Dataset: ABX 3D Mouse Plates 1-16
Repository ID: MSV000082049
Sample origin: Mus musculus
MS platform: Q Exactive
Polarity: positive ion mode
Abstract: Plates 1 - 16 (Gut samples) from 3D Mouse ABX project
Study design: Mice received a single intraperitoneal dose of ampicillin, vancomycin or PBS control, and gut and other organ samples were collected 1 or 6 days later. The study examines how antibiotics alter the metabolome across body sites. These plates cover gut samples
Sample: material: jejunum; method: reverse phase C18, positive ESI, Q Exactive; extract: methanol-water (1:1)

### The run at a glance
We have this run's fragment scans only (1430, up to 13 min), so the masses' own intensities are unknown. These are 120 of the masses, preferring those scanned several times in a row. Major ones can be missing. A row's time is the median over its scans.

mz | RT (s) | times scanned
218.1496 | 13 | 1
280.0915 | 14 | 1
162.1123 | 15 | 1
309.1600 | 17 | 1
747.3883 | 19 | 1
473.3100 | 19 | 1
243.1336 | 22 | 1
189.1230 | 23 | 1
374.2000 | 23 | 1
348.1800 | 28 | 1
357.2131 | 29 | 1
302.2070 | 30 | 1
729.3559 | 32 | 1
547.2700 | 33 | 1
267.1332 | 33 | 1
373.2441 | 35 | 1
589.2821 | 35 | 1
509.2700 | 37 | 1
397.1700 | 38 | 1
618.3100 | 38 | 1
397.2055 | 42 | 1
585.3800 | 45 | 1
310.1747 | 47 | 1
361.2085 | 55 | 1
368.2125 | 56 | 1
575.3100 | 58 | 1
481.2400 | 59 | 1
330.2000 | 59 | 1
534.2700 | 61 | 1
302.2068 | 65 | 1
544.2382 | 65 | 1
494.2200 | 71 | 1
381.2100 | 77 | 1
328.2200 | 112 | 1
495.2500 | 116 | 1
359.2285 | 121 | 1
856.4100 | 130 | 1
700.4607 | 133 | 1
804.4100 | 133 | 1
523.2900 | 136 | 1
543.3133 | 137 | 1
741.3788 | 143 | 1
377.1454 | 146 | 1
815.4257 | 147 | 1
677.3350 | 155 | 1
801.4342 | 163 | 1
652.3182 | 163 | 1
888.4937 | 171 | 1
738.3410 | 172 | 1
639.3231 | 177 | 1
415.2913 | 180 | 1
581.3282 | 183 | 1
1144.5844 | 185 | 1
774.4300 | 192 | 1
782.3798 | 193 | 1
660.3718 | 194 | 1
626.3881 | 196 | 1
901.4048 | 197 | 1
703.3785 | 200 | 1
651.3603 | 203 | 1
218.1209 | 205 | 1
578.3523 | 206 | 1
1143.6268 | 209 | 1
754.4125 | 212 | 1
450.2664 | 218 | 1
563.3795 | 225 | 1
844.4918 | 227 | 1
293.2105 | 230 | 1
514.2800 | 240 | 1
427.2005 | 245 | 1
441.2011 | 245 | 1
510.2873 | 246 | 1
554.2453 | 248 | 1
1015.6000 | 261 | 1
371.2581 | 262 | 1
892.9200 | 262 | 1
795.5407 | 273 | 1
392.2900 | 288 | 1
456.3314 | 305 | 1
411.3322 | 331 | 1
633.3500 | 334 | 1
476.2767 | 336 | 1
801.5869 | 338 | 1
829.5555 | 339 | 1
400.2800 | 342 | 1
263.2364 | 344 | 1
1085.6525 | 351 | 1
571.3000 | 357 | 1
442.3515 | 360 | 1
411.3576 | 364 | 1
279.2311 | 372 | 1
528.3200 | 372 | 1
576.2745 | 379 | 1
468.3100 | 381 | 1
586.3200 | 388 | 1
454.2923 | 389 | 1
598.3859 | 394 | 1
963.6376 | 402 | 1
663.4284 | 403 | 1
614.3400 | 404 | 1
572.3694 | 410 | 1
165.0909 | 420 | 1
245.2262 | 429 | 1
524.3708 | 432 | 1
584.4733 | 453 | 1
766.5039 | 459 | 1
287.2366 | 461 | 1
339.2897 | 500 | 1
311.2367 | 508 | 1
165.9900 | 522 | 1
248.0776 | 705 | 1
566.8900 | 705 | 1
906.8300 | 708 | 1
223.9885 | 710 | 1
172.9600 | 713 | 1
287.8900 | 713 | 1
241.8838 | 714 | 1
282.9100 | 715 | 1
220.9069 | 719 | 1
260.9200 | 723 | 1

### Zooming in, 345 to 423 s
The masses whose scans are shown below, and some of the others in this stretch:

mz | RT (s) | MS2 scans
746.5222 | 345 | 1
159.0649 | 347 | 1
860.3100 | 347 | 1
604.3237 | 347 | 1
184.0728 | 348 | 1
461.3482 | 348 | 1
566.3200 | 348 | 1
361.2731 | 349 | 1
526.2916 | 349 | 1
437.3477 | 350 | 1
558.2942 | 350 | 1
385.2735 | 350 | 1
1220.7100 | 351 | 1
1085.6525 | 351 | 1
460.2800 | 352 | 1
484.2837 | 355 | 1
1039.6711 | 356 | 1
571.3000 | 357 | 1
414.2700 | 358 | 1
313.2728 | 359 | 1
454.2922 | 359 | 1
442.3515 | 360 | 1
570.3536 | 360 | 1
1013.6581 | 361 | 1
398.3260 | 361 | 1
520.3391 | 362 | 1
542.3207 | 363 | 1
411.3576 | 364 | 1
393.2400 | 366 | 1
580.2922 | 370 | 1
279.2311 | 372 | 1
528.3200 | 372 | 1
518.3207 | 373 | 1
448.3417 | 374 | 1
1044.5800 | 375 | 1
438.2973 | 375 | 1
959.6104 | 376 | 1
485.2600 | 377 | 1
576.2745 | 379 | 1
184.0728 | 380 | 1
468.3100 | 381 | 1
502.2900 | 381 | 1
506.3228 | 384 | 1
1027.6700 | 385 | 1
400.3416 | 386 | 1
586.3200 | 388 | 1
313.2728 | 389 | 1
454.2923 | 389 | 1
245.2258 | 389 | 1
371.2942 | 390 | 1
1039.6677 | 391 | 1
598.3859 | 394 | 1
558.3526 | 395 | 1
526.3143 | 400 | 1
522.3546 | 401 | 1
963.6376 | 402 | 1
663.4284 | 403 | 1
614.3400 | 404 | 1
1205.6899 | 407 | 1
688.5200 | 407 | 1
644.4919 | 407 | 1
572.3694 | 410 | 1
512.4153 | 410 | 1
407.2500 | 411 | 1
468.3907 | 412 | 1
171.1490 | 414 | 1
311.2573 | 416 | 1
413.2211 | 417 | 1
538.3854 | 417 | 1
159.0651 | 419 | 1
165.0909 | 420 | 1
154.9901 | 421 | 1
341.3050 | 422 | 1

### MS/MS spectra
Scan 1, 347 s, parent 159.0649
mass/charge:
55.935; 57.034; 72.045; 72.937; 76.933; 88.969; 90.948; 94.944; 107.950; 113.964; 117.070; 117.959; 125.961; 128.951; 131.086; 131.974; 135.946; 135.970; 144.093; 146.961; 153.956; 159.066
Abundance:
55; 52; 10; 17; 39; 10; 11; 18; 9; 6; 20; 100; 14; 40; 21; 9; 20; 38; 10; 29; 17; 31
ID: Ion C7H11O4+, likely [M+H]+ of C7H10O4; structure open. Some main peaks are unassigned, so the spectrum may be mixed.

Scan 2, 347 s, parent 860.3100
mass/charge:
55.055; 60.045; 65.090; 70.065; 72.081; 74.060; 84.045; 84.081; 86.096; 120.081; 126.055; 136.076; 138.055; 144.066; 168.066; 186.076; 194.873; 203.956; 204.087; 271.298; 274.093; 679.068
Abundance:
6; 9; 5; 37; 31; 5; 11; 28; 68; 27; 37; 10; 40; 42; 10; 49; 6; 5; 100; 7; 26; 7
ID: Ion C33H54N3O23+, likely [M+H-H2O]+ of C33H55N3O24; structure open. This scan alone may not settle the call. Confidence 0.71.
Annotated peaks: 274.093 C11H16NO7+ | 204.087 C8H14NO5+ | 186.076 C8H12NO4+ | 168.066 C8H10NO3+ | 144.066 C6H10NO3+ | 138.055 C7H8NO2+ | 136.076 C8H10NO+ | 126.055 C6H8NO2+ | 120.081 C8H10N+ | 86.096 C5H12N+ | 84.081 C5H10N+ | 84.045 C4H6NO+ | 74.060 C3H8NO+ | 72.081 C4H10N+ | 70.065 C4H8N+ | 60.045 C2H6NO+ | 55.055 C4H7+

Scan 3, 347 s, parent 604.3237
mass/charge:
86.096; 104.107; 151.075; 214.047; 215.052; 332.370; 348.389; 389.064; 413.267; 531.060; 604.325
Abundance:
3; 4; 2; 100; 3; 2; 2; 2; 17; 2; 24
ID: Ion C34H47NNaO7+, likely [M+Na]+ of C34H47NO7; structure open. Confidence 0.82.
Ranked candidates for C34H47NO7 [M+Na]+: CC(CCC(=O)O)C1CCC2C3C(O)CC4CC(OC(=O)CC5C(=O)Nc6ccccc65)CCC4(C)C3CC(O)C12C (in silico), p=0.17 | something else, p=0.83
Annotated peaks: 604.325 C34H47NNaO7+ (precursor) | 214.047 C10H9NNaO3+

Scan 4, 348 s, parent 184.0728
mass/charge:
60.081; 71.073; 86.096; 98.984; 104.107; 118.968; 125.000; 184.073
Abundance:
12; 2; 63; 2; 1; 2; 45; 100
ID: The ion is C5H15NO4P+. Confidence 1.00.
Annotated peaks: 184.073 C5H15NO4P+ (precursor) | 125.000 C2H6O4P+ | 86.096 C5H12N+ | 60.081 C3H10N+

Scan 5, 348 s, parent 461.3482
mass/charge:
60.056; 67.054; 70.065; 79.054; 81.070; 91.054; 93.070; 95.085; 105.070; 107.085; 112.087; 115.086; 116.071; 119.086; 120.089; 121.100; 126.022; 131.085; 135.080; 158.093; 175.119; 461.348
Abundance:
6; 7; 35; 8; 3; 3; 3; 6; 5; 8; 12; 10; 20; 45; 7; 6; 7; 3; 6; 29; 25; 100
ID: [M+H]+ of C26H44N4O3. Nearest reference: FA 20:4 amide of arginine; the fit is partial. Class: N-acyl amide.
Annotated peaks: 461.348 C26H45N4O3+ (precursor) | 175.119 C6H15N4O2+ | 158.093 C6H12N3O2+ | 131.085 C10H11+ | 121.100 C9H13+ | 119.086 C9H11+ | 116.071 C5H10NO2+ | 115.086 C5H11N2O+ | 112.087 C5H10N3+ | 107.085 C8H11+ | 105.070 C8H9+ | 95.085 C7H11+ | 93.070 C7H9+ | 91.054 C7H7+ | 81.070 C6H9+ | 79.054 C6H7+ | 70.065 C4H8N+ | 67.054 C5H7+

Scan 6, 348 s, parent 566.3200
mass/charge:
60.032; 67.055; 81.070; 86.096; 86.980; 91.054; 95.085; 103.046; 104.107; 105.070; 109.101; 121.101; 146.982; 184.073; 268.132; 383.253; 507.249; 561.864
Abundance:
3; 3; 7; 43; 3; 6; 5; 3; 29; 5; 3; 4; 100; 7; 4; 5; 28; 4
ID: Ion C28H50NNaO7P+, likely [M+Na]+ of C28H50NO7P; structure open. Confidence 0.95. Likely class: Glycerophospholipids.
Annotated peaks: 507.249 C25H41NaO7P+ | 146.982 C2H5NaO4P+ | 105.070 C8H9+ | 104.107 C5H14NO+ | 95.085 C7H11+ | 91.054 C7H7+ | 86.096 C5H12N+ | 81.070 C6H9+

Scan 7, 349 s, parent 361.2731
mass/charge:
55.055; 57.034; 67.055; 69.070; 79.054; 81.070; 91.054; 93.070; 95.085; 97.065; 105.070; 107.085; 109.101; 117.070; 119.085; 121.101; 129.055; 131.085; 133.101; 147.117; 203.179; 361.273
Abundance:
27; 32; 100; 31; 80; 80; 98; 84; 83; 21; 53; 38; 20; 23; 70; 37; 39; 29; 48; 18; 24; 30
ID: The ion is C23H37O3+. Confidence 1.00.
Annotated peaks: 361.273 C23H37O3+ (precursor) | 203.179 C15H23+ | 147.117 C11H15+ | 133.101 C10H13+ | 131.085 C10H11+ | 129.055 C6H9O3+ | 121.101 C9H13+ | 119.085 C9H11+ | 117.070 C9H9+ | 109.101 C8H13+ | 107.085 C8H11+ | 105.070 C8H9+ | 97.065 C6H9O+ | 95.085 C7H11+ | 93.070 C7H9+ | 91.054 C7H7+ | 81.070 C6H9+ | 79.054 C6H7+ | 69.070 C5H9+ | 67.055 C5H7+ | 57.034 C3H5O+ | 55.055 C4H7+

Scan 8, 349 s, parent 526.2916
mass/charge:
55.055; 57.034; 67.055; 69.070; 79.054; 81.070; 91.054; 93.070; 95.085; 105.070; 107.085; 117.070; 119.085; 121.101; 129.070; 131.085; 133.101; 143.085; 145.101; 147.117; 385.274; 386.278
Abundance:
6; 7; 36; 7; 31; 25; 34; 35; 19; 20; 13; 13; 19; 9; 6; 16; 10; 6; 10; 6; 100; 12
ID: lysophosphatidylethanolamine; LPE 22:6; C27H44NO7P; [M+H]+.
Annotated peaks: 385.274 C25H37O3+ | 147.117 C11H15+ | 145.101 C11H13+ | 143.085 C11H11+ | 133.101 C10H13+ | 131.085 C10H11+ | 129.070 C10H9+ | 121.101 C9H13+ | 119.085 C9H11+ | 117.070 C9H9+ | 107.085 C8H11+ | 105.070 C8H9+ | 95.085 C7H11+ | 93.070 C7H9+ | 91.054 C7H7+ | 81.070 C6H9+ | 79.054 C6H7+ | 69.070 C5H9+ | 67.055 C5H7+ | 57.034 C3H5O+ | 55.055 C4H7+

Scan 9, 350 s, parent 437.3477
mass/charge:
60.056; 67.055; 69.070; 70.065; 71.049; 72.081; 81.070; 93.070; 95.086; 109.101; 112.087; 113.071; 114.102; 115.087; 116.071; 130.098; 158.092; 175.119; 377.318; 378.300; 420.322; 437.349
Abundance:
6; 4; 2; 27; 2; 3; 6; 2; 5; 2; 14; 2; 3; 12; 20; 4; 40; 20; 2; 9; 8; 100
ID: Ion C24H45N4O3+, likely [M+H]+ of C24H44N4O3; structure open. Confidence 0.99. Likely class: Carboxylic acids and derivatives.
Annotated peaks: 437.349 C24H45N4O3+ (precursor) | 420.322 C24H42N3O3+ | 378.300 C23H40NO3+ | 377.318 C23H41N2O2+ | 175.119 C6H15N4O2+ | 158.092 C6H12N3O2+ | 130.098 C5H12N3O+ | 116.071 C5H10NO2+ | 115.087 C5H11N2O+ | 114.102 C5H12N3+ | 113.071 C5H9N2O+ | 112.087 C5H10N3+ | 109.101 C8H13+ | 95.086 C7H11+ | 93.070 C7H9+ | 81.070 C6H9+ | 72.081 C4H10N+ | 71.049 C4H7O+ | 70.065 C4H8N+ | 69.070 C5H9+ | 67.055 C5H7+

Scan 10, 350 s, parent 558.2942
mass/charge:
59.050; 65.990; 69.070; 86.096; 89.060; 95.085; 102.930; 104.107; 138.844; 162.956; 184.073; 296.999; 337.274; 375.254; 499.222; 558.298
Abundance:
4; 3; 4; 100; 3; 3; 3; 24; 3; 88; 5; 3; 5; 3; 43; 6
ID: Likely the lipid LPC 18:2 (C26H50NO7P, [M+K]+). Confidence 0.80.
Annotated peaks: 558.298 C26H50KNO7P+ (precursor) | 499.222 C23H41KO7P+ | 337.274 C21H37O3+ | 162.956 C2H5KO4P+ | 104.107 C5H14NO+ | 86.096 C5H12N+ | 59.050 C3H7O+

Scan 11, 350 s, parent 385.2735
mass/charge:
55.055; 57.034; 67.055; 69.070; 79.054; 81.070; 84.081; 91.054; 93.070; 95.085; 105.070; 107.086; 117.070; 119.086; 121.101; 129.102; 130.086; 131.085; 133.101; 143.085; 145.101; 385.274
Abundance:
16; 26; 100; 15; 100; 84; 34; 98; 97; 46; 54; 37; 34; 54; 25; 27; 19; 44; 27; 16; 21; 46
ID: Fragments with one fitting formula: 145.101 C11H13+, 143.085 C11H11+, 133.101 C10H13+, 131.085 C10H11+, 121.101 C9H13+, 119.086 C9H11+, 117.070 C9H9+, 107.086 C8H11+, 105.070 C8H9+, 95.085 C7H11+, 93.070 C7H9+, 91.054 C7H7+, 84.081 C5H10N+, 81.070 C6H9+, 79.054 C6H7+, 69.070 C5H9+, 67.055 C5H7+, 57.034 C3H5O+, 55.055 C4H7+. No formula scored well. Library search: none.

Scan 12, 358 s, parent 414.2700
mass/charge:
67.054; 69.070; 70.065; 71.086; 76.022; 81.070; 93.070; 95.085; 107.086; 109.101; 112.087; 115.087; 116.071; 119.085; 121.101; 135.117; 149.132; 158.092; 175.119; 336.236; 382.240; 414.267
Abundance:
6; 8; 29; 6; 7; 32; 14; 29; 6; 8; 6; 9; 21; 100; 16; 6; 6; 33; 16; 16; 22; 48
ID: Fragments with one fitting formula: 158.092 C6H12N3O2+, 149.132 C11H17+, 135.117 C10H15+, 121.101 C9H13+, 119.085 C9H11+, 116.071 C5H10NO2+, 115.087 C5H11N2O+, 112.087 C5H10N3+, 109.101 C8H13+, 107.086 C8H11+, 95.085 C7H11+, 93.070 C7H9+, 81.070 C6H9+, 71.086 C5H11+, 70.065 C4H8N+, 69.070 C5H9+, 67.054 C5H7+. Formula candidates: C19H36N5O5+ 0.15. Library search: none.

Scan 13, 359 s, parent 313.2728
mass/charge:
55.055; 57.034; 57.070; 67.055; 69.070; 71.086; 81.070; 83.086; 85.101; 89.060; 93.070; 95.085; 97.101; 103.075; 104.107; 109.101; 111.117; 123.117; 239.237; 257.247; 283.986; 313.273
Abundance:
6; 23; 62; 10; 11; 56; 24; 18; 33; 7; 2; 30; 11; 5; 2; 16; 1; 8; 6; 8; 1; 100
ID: The ion is C19H37O3+. Confidence 1.00. Likely class: Glycerolipids. Possibly formed in the source.
Annotated peaks: 313.273 C19H37O3+ (precursor) | 257.247 C16H33O2+ | 239.237 C16H31O+ | 123.117 C9H15+ | 109.101 C8H13+ | 103.075 C5H11O2+ | 97.101 C7H13+ | 95.085 C7H11+ | 85.101 C6H13+ | 83.086 C6H11+ | 81.070 C6H9+ | 71.086 C5H11+ | 69.070 C5H9+ | 67.055 C5H7+ | 57.070 C4H9+ | 57.034 C3H5O+ | 55.055 C4H7+

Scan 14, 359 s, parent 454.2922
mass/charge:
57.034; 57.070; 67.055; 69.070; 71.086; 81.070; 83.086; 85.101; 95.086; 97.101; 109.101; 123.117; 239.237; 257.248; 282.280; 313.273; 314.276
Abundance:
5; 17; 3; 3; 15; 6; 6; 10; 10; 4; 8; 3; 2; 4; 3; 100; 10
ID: Lipid: LPE 16:0 (C21H44NO7P, [M+H]+).
Annotated peaks: 313.273 C19H37O3+ | 109.101 C8H13+ | 97.101 C7H13+ | 95.086 C7H11+ | 85.101 C6H13+ | 83.086 C6H11+ | 81.070 C6H9+ | 71.086 C5H11+ | 57.070 C4H9+ | 57.034 C3H5O+

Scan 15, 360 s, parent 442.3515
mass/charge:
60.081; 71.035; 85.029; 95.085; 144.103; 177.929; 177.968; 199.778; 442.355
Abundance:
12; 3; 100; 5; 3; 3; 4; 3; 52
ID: acylcarnitine; CAR 18:1;O; C25H47NO5; [M+H]+. The places of the oxygens and of any double bond are not determined.
Annotated peaks: 442.355 C25H48NO5+ (precursor) | 95.085 C7H11+ | 85.029 C4H5O2+ | 60.081 C3H10N+

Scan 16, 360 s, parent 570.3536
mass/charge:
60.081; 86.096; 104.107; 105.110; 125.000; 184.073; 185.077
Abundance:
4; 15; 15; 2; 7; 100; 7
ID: Level 3: LPC 22:5 | C30H52NO7P | [M+H]+. The chain is known only by its carbons and double bonds.
Annotated peaks: 184.073 C5H15NO4P+ | 125.000 C2H6O4P+ | 104.107 C5H14NO+ | 86.096 C5H12N+ | 60.081 C3H10N+

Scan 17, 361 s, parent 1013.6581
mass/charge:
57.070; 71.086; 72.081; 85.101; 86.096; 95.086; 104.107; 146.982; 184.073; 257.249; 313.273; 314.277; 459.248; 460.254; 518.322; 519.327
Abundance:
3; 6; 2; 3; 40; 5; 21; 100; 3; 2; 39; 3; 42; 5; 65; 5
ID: The ion is C48H100N2NaO14P2+. Confidence 0.99. Likely class: Glycerophospholipids.
Annotated peaks: 518.322 C24H50NNaO7P+ | 146.982 C2H5NaO4P+ | 104.107 C5H14NO+ | 95.086 C7H11+ | 86.096 C5H12N+ | 71.086 C5H11+

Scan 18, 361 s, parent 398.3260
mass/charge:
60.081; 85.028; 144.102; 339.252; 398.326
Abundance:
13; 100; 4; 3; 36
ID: [M+H]+ of CAR 16:1, C23H43NO4 (rule-based lipid annotation).
Annotated peaks: 398.326 C23H44NO4+ (precursor) | 85.028 C4H5O2+ | 60.081 C3H10N+

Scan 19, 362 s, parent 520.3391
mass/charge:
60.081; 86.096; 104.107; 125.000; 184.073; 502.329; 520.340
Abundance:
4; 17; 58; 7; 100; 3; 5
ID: lysophosphatidylcholine; LPC 18:2; C26H50NO7P; [M+H]+.
Annotated peaks: 520.340 C26H51NO7P+ (precursor) | 184.073 C5H15NO4P+ | 125.000 C2H6O4P+ | 104.107 C5H14NO+ | 86.096 C5H12N+ | 60.081 C3H10N+

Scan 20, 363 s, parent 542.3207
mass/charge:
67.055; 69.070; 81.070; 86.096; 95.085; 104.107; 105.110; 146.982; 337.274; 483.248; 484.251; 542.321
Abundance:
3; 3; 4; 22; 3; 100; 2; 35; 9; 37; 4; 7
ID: Elutes with scan 19, and together they fit one molecule, C26H50NO7P, as [M+H]+ there and [M+Na]+ here. The ion is then C26H50NNaO7P+.
Annotated peaks: 542.321 C26H50NNaO7P+ (precursor) | 483.248 C23H41NaO7P+ | 337.274 C21H37O3+ | 146.982 C2H5NaO4P+ | 104.107 C5H14NO+ | 86.096 C5H12N+ | 81.070 C6H9+

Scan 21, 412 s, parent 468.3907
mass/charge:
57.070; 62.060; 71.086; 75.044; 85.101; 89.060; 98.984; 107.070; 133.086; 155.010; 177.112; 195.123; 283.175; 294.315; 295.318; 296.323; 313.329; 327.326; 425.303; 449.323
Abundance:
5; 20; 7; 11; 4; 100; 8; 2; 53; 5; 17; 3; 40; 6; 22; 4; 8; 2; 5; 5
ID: Ion C24H54NO7+, likely [M+NH4]+ of C24H50O7; structure open. Confidence 0.88. Likely class: Organooxygen compounds.
Ranked candidates for C24H50O7 [M+NH4]+: Hexaethylene glycol monododecyl ether, CCCCCCCCCCCCOCCOCCOCCOCCOCCOCCO, p=0.15 | CCCCCCCCCCC(C)OCCOCCOCCOCCOCCOCCO (in silico), p=0.05 | CCCCCCCC(CCCC)OCCOCCOCCOCCOCCOCCO, p=0.04 | something else, p=0.76
Annotated peaks: 283.175 C12H27O7+ | 85.101 C6H13+ | 75.044 C3H7O2+ | 71.086 C5H11+ | 57.070 C4H9+

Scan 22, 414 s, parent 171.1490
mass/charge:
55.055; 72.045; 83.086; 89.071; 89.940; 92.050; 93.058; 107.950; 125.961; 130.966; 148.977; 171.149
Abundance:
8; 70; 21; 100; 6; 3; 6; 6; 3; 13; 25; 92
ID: [M+H]+ of C9H18N2O; best candidate, uncertain: 3-Cyclohexyl-1,1-dimethylurea, CN(C)C(=O)NC1CCCCC1. Confidence 0.58.
Ranked candidates for C9H18N2O [M+H]+: 3-Cyclohexyl-1,1-dimethylurea, CN(C)C(=O)NC1CCCCC1, p=0.58 | something else, p=0.42
Annotated peaks: 171.149 C9H19N2O+ (precursor) | 89.071 C3H9N2O+ | 83.086 C6H11+ | 72.045 C3H6NO+ | 55.055 C4H7+

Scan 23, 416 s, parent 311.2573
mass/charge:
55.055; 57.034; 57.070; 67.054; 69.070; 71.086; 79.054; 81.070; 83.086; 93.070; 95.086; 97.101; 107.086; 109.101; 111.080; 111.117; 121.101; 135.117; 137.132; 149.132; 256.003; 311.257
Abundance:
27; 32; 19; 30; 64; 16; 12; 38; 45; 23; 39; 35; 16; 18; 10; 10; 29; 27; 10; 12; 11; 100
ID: Ion C19H35O3+, likely [M+H-H2O]+ of C19H36O4; structure open. Confidence 0.89. Likely class: Glycerolipids.
Annotated peaks: 311.257 C19H35O3+ (precursor) | 149.132 C11H17+ | 137.132 C10H17+ | 135.117 C10H15+ | 121.101 C9H13+ | 111.117 C8H15+ | 111.080 C7H11O+ | 109.101 C8H13+ | 107.086 C8H11+ | 97.101 C7H13+ | 95.086 C7H11+ | 93.070 C7H9+ | 83.086 C6H11+ | 81.070 C6H9+ | 79.054 C6H7+ | 71.086 C5H11+ | 69.070 C5H9+ | 67.054 C5H7+ | 57.070 C4H9+ | 57.034 C3H5O+ | 55.055 C4H7+

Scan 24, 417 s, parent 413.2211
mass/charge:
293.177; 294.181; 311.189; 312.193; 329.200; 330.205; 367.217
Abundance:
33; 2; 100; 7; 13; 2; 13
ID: Mass differences fit CH2O2 to 367.217. Formula candidates: C19H33N4O4S+ 0.40. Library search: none.

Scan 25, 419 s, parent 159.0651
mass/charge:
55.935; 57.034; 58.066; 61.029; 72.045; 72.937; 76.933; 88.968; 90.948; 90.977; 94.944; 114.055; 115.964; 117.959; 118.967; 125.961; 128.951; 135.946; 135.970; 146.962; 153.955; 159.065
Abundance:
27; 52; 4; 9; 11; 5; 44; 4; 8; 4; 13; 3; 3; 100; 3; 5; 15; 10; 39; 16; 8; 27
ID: Ion C7H11O4+, likely [M+H]+ of C7H10O4; structure open.

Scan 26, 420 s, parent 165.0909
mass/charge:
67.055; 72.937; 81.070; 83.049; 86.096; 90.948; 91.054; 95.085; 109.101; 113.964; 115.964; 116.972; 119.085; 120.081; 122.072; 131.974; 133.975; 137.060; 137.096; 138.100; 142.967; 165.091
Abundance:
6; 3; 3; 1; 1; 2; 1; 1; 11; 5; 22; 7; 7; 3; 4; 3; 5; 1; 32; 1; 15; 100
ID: Ion C10H13O2+, likely [M+H]+ of C10H12O2; structure open. Confidence 0.87.
Ranked candidates for C10H12O2 [M+H]+: Duroquinone, CC1=C(C)C(=O)C(C)=C(C)C1=O, p=0.53 | CC1=C2CCC(C)C=C2OC1=O, p=0.06 | something else, p=0.41
Annotated peaks: 165.091 C10H13O2+ (precursor) | 137.096 C9H13O+ | 122.072 C8H10O+• | 119.085 C9H11+ | 109.101 C8H13+ | 81.070 C6H9+ | 67.055 C5H7+

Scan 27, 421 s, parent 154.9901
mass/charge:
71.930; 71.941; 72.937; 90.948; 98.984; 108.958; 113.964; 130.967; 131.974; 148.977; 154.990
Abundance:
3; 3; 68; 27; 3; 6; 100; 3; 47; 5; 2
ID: Reads as inorganic or metal-containing ion. Confidence 0.80.

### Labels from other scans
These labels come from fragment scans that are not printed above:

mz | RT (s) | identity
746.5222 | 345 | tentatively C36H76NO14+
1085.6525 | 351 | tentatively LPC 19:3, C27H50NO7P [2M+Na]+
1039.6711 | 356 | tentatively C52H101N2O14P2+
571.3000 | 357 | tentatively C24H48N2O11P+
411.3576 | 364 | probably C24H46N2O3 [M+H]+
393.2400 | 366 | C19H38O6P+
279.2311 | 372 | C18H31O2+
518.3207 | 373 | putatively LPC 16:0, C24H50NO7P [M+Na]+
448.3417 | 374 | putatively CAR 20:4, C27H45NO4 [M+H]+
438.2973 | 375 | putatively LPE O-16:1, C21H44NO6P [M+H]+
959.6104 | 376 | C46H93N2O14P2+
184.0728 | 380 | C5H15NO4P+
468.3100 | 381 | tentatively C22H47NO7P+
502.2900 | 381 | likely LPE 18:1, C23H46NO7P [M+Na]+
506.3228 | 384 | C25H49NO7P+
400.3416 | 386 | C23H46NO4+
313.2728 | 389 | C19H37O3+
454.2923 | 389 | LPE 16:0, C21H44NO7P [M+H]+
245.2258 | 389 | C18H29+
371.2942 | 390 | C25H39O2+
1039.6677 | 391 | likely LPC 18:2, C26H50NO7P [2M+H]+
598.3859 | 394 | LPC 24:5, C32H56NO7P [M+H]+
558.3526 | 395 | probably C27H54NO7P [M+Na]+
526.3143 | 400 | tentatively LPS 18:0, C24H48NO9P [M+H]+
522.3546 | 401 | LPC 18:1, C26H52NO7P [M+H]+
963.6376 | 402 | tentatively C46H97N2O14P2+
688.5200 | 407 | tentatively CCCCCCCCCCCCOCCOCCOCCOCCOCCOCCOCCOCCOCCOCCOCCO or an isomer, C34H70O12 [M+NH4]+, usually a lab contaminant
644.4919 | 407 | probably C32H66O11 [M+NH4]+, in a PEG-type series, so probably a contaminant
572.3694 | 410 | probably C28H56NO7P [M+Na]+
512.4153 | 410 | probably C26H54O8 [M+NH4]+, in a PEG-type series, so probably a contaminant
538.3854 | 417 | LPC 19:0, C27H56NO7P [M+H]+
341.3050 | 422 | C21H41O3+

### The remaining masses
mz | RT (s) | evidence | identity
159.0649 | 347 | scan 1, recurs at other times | probably C7H10O4 [M+H]+ (the spectrum may be mixed) (perhaps background, or a peak's tail)
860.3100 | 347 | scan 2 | probably C33H55N3O24 [M+H-H2O]+
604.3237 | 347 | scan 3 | probably C34H47NO7 [M+Na]+
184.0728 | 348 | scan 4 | C5H15NO4P+
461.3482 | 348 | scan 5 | tentatively FA 20:4 amide of arginine or an isomer, C26H44N4O3 [M+H]+
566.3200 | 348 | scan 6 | probably C28H50NO7P [M+Na]+
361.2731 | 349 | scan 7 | C23H37O3+
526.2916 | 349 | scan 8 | LPE 22:6, C27H44NO7P [M+H]+
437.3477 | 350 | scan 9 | probably C24H44N4O3 [M+H]+
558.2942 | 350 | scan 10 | likely LPC 18:2, C26H50NO7P [M+K]+
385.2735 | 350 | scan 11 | unknown
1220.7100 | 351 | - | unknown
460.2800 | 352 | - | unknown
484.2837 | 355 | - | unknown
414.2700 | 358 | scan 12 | unknown
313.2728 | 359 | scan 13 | C19H37O3+
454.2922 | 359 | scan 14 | LPE 16:0, C21H44NO7P [M+H]+
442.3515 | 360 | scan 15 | CAR 18:1;O, C25H47NO5 [M+H]+
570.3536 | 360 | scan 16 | LPC 22:5, C30H52NO7P [M+H]+
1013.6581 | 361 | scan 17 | C48H100N2NaO14P2+
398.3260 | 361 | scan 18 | CAR 16:1, C23H43NO4 [M+H]+
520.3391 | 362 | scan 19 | LPC 18:2, C26H50NO7P [M+H]+
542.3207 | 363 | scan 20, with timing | probably [M+Na]+ of the molecule that gives 520.3391 (LPC 18:2)
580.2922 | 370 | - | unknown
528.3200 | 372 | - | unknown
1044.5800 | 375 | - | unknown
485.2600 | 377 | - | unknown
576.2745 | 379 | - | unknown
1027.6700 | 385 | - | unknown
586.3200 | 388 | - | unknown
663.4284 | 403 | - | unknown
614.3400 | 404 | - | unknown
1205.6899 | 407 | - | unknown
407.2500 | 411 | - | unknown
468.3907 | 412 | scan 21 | probably C24H50O7 [M+NH4]+, in a PEG-type series, so probably a contaminant
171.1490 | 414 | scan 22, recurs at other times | tentatively 3-Cyclohexyl-1,1-dimethylurea, C9H18N2O [M+H]+ (perhaps background, or a peak's tail)
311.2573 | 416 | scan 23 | probably C19H36O4 [M+H-H2O]+
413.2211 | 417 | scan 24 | unknown
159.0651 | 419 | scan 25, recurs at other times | probably C7H10O4 [M+H]+ (perhaps background, or a peak's tail)
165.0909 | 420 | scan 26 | probably C10H12O2 [M+H]+
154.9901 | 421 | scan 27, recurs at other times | probably an inorganic or metal-containing ion (perhaps background, or a peak's tail)

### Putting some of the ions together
- At 362 s, 2 masses probably come from one molecule, LPC 18:2 (C26H50NO7P): 520.3391 [M+H]+ and 542.3207 [M+Na]+.